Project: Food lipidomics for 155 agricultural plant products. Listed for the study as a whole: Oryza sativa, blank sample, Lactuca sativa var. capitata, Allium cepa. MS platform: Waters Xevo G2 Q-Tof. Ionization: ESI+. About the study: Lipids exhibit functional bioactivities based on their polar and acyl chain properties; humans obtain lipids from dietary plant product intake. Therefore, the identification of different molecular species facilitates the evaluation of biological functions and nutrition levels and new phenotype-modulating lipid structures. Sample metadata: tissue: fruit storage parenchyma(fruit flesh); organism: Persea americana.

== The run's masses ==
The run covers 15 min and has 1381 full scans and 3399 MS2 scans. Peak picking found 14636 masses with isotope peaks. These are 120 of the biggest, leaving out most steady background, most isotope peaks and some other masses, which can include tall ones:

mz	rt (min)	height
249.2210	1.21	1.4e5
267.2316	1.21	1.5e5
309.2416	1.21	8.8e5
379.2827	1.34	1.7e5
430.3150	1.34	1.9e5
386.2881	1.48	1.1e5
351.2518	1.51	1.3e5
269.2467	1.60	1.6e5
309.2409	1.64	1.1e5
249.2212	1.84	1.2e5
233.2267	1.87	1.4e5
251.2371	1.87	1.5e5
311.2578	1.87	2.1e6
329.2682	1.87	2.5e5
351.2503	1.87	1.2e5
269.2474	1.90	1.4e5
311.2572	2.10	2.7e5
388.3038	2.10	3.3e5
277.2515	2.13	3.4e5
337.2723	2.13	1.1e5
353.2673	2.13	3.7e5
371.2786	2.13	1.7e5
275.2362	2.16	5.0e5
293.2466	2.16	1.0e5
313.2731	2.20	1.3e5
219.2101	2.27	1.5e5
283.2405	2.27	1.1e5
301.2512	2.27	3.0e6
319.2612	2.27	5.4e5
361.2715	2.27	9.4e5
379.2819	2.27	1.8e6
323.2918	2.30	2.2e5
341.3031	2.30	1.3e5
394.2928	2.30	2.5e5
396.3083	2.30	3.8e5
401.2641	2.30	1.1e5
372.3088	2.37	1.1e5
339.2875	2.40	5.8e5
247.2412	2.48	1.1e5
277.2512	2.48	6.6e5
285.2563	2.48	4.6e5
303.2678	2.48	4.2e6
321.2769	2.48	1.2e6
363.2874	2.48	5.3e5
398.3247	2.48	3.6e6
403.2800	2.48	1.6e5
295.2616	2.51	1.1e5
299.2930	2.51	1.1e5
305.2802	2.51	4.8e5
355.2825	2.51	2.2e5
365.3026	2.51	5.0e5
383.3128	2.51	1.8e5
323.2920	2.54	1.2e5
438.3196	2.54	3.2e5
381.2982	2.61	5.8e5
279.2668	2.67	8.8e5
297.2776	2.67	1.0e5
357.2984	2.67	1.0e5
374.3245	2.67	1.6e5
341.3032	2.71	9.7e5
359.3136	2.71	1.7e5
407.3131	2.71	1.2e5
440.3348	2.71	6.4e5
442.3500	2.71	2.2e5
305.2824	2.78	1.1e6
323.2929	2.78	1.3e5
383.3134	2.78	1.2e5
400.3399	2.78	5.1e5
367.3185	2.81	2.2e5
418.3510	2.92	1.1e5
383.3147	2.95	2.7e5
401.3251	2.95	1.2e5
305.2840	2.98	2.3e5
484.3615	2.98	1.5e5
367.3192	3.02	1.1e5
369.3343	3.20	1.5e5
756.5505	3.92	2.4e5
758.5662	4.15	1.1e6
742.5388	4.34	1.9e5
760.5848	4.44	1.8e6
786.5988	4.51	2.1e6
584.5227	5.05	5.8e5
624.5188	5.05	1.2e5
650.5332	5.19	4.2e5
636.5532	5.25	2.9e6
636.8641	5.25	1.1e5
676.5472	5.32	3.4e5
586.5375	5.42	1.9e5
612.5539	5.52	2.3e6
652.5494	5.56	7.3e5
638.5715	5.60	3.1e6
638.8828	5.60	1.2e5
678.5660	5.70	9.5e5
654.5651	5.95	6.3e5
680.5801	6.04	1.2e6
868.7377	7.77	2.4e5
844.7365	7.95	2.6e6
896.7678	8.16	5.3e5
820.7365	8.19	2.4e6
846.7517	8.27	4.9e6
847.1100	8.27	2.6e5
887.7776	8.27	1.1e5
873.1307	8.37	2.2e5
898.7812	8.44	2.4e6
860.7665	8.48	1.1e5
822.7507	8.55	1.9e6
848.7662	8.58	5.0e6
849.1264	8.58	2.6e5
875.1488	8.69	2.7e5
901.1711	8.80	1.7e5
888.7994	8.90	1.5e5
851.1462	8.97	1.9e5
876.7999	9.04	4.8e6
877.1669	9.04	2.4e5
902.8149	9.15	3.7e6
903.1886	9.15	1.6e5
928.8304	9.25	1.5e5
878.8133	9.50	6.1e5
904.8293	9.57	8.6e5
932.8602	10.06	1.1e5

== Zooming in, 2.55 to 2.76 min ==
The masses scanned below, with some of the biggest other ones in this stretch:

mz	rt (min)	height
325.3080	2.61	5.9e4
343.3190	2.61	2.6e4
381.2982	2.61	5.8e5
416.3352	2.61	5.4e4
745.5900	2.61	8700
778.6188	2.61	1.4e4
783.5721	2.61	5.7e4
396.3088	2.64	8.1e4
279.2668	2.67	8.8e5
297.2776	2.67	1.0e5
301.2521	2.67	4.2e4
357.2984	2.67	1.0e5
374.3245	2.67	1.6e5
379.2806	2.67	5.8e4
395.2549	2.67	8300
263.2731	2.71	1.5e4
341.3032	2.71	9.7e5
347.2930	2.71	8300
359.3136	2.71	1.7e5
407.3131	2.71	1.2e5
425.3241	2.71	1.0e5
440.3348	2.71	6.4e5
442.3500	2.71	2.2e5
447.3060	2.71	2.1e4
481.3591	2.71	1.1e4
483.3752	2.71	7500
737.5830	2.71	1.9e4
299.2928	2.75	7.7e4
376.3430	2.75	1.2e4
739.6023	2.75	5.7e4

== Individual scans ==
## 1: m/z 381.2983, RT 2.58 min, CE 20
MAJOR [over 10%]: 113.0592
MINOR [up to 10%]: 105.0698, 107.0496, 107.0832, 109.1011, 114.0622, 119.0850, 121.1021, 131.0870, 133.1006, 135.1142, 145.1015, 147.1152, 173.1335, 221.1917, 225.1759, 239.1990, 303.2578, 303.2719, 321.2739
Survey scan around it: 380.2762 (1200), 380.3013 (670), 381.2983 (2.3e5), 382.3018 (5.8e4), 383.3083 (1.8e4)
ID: Tentative composition C23H41O4+. Another ion of the same compound would help confirm this. Confidence 0.88.
Peaks: 105.0698 C8H9+ | 107.0496 C7H7O+ | 109.1011 C8H13+ | 113.0592 C6H9O2+ | 119.0850 C9H11+

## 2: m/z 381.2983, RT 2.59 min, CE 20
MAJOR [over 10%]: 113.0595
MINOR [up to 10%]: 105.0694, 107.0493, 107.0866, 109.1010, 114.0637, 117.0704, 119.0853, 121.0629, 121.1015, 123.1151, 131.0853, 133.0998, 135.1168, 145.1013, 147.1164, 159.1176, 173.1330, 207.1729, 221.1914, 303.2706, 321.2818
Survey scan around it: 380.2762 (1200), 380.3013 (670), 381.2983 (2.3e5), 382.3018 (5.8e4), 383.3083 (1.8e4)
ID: Tentative composition C23H41O4+. Another ion of the same compound would help confirm this. Confidence 0.89.
Peaks: 105.0694 C8H9+ | 107.0493 C7H7O+ | 107.0866 C8H11+ | 109.1010 C8H13+ | 113.0595 C6H9O2+ | 119.0853 C9H11+ | 131.0853 C10H11+ | 145.1013 C11H13+ | 221.1914 C15H25O+ loss of C8H16O3

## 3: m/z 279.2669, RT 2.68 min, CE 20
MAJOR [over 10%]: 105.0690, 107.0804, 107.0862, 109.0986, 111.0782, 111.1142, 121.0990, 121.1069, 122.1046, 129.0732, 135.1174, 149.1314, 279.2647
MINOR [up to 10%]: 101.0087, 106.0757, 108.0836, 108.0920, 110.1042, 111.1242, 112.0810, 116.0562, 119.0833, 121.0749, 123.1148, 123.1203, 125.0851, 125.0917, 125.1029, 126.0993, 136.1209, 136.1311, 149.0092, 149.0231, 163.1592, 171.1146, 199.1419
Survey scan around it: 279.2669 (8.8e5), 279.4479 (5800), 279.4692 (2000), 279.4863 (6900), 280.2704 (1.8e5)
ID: Unknown.

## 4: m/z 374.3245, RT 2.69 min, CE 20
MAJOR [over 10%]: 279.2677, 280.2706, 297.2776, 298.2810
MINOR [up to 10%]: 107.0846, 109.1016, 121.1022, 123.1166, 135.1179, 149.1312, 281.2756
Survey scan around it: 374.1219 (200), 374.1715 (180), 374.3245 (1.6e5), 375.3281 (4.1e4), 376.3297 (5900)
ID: Likely formula C21H40O4 ([M+NH4]+, ion C21H44NO4+). Confidence 0.98.
Peaks: 107.0846 C8H11+ | 109.1016 C8H13+ | 279.2677 C19H35O+ | 297.2776 C19H37O2+ loss of C2H7NO2

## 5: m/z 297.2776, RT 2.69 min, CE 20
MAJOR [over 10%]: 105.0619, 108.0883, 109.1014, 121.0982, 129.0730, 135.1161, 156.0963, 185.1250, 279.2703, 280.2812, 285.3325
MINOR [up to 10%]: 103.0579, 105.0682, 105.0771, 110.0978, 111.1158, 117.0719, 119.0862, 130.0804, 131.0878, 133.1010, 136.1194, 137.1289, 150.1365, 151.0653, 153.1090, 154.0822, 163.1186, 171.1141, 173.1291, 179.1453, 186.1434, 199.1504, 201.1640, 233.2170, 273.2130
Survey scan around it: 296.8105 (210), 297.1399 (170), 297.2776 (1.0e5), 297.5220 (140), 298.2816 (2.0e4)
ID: Elutes with scan 4, whose fragments include this mass, so it may be a piece formed before the scan. Going by this scan only: Composition C19H37O2+; not identified further. Some main peaks are unassigned, so the spectrum may be mixed.

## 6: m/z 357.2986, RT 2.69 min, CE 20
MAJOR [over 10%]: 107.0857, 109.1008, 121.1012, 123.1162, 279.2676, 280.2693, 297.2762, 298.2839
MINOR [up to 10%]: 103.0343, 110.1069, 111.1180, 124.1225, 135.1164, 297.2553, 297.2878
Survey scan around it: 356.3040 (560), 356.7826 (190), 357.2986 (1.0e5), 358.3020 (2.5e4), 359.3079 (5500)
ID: Comes out with scan 4, and together they fit one molecule, C21H40O4, as [M+NH4]+ there and [M+H]+ here. So this ion is probably C21H41O4+.
Peaks: 107.0857 C8H11+ | 109.1008 C8H13+ | 279.2676 C19H35O+ loss of C2H6O3

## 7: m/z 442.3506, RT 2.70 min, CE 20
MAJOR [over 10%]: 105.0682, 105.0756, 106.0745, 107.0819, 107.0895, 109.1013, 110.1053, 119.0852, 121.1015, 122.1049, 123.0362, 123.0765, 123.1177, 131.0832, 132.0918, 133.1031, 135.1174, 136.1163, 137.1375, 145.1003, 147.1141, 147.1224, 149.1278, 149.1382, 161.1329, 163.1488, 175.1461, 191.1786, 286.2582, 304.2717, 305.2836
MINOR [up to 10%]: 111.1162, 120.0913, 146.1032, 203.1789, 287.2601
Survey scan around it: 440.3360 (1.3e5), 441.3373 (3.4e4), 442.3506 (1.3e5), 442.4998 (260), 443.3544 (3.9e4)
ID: By mass alone: 163.1488 C12H19+, 161.1329 C12H17+, 149.1278 C6H17N2O2+, 119.0852 C9H11+, 111.1162 C8H15+, 109.1013 C8H13+.

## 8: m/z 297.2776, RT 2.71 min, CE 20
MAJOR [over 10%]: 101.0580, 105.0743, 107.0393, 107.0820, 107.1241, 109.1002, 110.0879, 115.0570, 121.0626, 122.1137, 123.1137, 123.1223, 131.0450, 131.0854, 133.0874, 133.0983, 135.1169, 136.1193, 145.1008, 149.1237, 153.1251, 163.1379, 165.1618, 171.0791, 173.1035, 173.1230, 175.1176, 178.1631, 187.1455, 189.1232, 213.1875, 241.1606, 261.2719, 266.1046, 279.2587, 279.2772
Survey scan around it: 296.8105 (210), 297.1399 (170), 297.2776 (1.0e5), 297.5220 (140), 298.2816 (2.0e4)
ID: Appears at about the same time as scan 4, whose fragments include this mass, so it may be a piece formed before the scan. Going by this scan only: Not annotated.

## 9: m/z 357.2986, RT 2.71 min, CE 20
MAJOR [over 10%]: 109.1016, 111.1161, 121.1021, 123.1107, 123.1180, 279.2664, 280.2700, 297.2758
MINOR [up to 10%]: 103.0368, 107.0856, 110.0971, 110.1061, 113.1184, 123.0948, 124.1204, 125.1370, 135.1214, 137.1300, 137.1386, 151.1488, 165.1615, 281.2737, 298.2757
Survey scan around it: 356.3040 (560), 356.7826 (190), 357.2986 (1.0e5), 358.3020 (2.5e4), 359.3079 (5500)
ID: Comes out with scan 4, and together they fit one molecule, C21H40O4, as [M+NH4]+ there and [M+H]+ here. So this ion is probably C21H41O4+.
Peaks: 107.0856 C8H11+ | 109.1016 C8H13+ | 111.1161 C8H15+ | 151.1488 C11H19+ | 279.2664 C19H35O+ loss of C2H6O3

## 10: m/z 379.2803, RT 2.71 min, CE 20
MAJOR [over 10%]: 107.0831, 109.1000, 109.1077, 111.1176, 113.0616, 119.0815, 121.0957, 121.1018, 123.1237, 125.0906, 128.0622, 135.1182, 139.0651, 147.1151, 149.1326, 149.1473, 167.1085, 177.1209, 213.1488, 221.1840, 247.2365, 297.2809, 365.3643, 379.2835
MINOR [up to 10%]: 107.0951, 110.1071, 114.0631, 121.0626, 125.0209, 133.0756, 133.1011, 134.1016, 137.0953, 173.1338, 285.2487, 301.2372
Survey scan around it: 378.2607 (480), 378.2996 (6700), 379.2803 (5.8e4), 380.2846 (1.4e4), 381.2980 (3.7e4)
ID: Elutes with scan 4, and together they fit one molecule, C21H40O4, as [M+NH4]+ there and [M+Na]+ here. Going by this scan only: By mass alone: 149.1326 C11H17+, 133.1011 C10H13+, 133.0756 C8H9N2+, 119.0815 C4H11N2O2+, 111.1176 C8H15+.

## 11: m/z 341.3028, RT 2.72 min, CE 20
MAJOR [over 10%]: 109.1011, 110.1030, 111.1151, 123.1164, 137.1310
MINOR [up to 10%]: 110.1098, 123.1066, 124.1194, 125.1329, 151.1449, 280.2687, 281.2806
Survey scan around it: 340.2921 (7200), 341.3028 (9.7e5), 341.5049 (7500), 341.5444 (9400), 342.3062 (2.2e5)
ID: Tentative composition C21H41O3+. Another ion of the same compound would help confirm this. Confidence 0.85.
Peaks: 109.1011 C8H13+

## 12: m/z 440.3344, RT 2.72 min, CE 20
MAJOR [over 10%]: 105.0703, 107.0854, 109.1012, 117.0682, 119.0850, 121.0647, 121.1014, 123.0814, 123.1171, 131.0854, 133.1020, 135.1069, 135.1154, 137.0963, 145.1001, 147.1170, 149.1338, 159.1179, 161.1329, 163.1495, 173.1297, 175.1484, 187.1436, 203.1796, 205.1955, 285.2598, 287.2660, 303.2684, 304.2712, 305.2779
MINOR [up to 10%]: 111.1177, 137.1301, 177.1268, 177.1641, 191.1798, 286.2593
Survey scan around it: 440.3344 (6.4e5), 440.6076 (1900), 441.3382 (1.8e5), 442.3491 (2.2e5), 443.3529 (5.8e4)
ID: Likely formula C25H42O5 ([M+NH4]+, ion C25H46NO5+). Confidence 0.93.
Ranked candidates for C25H42O5 [M+NH4]+: CCCCCC=CCC=CCCCCCCCC(=O)CC(COC(C)=O)OC(C)=O: 0.07 | CCCCCCCC=CCCCCCCCC=C1CC(CO)(COC(C)=O)OC1=O: 0.05 | something else: 0.88
Peaks: 105.0703 C8H9+ | 107.0854 C8H11+ | 109.1012 C8H13+ | 111.1177 C8H15+ | 119.0850 C9H11+ | 121.0647 C8H9O+ | 123.0814 C8H11O+ | 131.0854 C10H11+ | 133.1020 C10H13+ | 137.0963 C9H13O+ | 147.1170 C11H15+ | 159.1179 C12H15+ | 161.1329 C12H17+ | 175.1484 C13H19+ | 177.1268 C12H17O+ | 177.1641 C13H21+ | 191.1798 C14H23+ | 203.1796 C15H23+ | 205.1955 C15H25+ | 303.2684 C21H35O+ loss of C4H11NO4

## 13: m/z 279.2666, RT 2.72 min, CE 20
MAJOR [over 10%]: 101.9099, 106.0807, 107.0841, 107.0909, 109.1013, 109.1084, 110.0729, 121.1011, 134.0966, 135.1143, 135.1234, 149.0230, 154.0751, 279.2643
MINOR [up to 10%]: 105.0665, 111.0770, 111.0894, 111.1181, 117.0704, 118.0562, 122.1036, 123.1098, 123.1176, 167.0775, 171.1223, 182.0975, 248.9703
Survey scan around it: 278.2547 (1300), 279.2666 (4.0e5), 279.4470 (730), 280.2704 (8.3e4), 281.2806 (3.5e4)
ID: By mass alone: 109.1013 C8H13+.

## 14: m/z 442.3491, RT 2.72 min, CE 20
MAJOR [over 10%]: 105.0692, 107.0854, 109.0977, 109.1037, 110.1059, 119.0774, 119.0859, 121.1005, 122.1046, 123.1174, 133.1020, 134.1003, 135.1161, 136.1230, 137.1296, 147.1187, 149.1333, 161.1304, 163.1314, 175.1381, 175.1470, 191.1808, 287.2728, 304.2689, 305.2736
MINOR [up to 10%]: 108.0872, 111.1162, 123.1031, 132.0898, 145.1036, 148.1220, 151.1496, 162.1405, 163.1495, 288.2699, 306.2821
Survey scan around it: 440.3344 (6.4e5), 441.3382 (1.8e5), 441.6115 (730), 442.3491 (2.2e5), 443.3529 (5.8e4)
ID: By mass alone: 149.1333 C11H17+, 133.1020 C10H13+, 119.0859 C9H11+, 111.1162 C8H15+, 107.0854 C8H11+, 105.0692 C8H9+.

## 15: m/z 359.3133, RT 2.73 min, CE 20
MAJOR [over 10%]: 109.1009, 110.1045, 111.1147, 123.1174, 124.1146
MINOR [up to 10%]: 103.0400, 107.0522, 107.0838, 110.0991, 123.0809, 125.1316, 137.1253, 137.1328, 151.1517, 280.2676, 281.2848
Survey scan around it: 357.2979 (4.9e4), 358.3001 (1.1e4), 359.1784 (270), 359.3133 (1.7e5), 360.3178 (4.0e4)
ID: Likely formula C21H42O4 ([M+H]+, ion C21H43O4+). Confidence 0.94. Likely class: Fatty Acyls.
Ranked candidates for C21H42O4 [M+H]+: CCCCCCCCCCCCCCCC(O)CC(O)COC(C)=O (in silico): 0.13 | 1-O-(2R-methoxy-4Z-heptadecenyl)-glycerol, CCCCCCCCCCCCC=CCC(COCC(O)CO)OC: 0.03 | something else: 0.84
Peaks: 103.0400 C4H7O3+ | 109.1009 C8H13+ | 137.1328 C10H17+ | 281.2848 C19H37O+ loss of C2H6O3

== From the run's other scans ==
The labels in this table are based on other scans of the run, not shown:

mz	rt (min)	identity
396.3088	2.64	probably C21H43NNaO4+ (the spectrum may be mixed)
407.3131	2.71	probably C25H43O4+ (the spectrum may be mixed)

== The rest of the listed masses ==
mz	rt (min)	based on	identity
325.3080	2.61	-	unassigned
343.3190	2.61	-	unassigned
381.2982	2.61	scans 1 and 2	tentatively C23H41O4+, which with 783.5721 and 778.6188 fits [M+H]+ of C23H40O4, in a PEG-type series, so probably a contaminant
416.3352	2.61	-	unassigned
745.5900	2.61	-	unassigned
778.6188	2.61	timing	probably [2M+NH4]+ of the molecule that gives 381.2982 (tentatively C23H40O4), in a PEG-type series, so probably a contaminant
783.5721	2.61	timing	probably [2M+Na]+ of the molecule that gives 381.2982 (tentatively C23H40O4), in a PEG-type series, so probably a contaminant
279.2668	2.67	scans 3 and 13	unassigned
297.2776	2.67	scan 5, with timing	C19H37O2+, probably an in-source fragment of the molecule that gives 374.3245 (C21H40O4)
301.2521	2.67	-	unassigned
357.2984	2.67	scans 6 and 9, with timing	probably [M+H]+ of the molecule that gives 374.3245 (C21H40O4)
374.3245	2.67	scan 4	probably C21H40O4 [M+NH4]+
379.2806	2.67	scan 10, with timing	probably [M+Na]+ of the molecule that gives 374.3245 (C21H40O4)
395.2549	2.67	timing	probably [M+K]+ of the molecule that gives 374.3245 (C21H40O4)
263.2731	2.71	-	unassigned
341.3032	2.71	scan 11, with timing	probably [M+H-H2O]+ of the molecule that gives 359.3136 (C21H42O4)
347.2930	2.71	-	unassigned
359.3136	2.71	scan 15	probably C21H42O4 [M+H]+
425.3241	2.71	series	likely a PEG-type polymer or detergent, in a series with steps of C2H4O
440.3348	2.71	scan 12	probably C25H42O5 [M+NH4]+
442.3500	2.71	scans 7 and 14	unassigned
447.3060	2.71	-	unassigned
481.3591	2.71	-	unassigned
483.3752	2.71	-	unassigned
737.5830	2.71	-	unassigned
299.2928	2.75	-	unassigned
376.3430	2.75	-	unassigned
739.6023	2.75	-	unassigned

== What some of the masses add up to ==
- At 2.61 min, 3 masses probably come from one molecule, C23H40O4, in a PEG-type series, so probably a contaminant: 381.2982 [M+H]+, 783.5721 [2M+Na]+ and 778.6188 [2M+NH4]+.
- At 2.67 min, 5 masses probably come from one molecule, C21H40O4: 374.3245 [M+NH4]+, 357.2984 [M+H]+, 379.2806 [M+Na]+, 395.2549 [M+K]+ and 297.2776 fragment.
- At 2.71 min, 2 masses probably come from one molecule, C21H42O4: 359.3136 [M+H]+ and 341.3032 [M+H-H2O]+.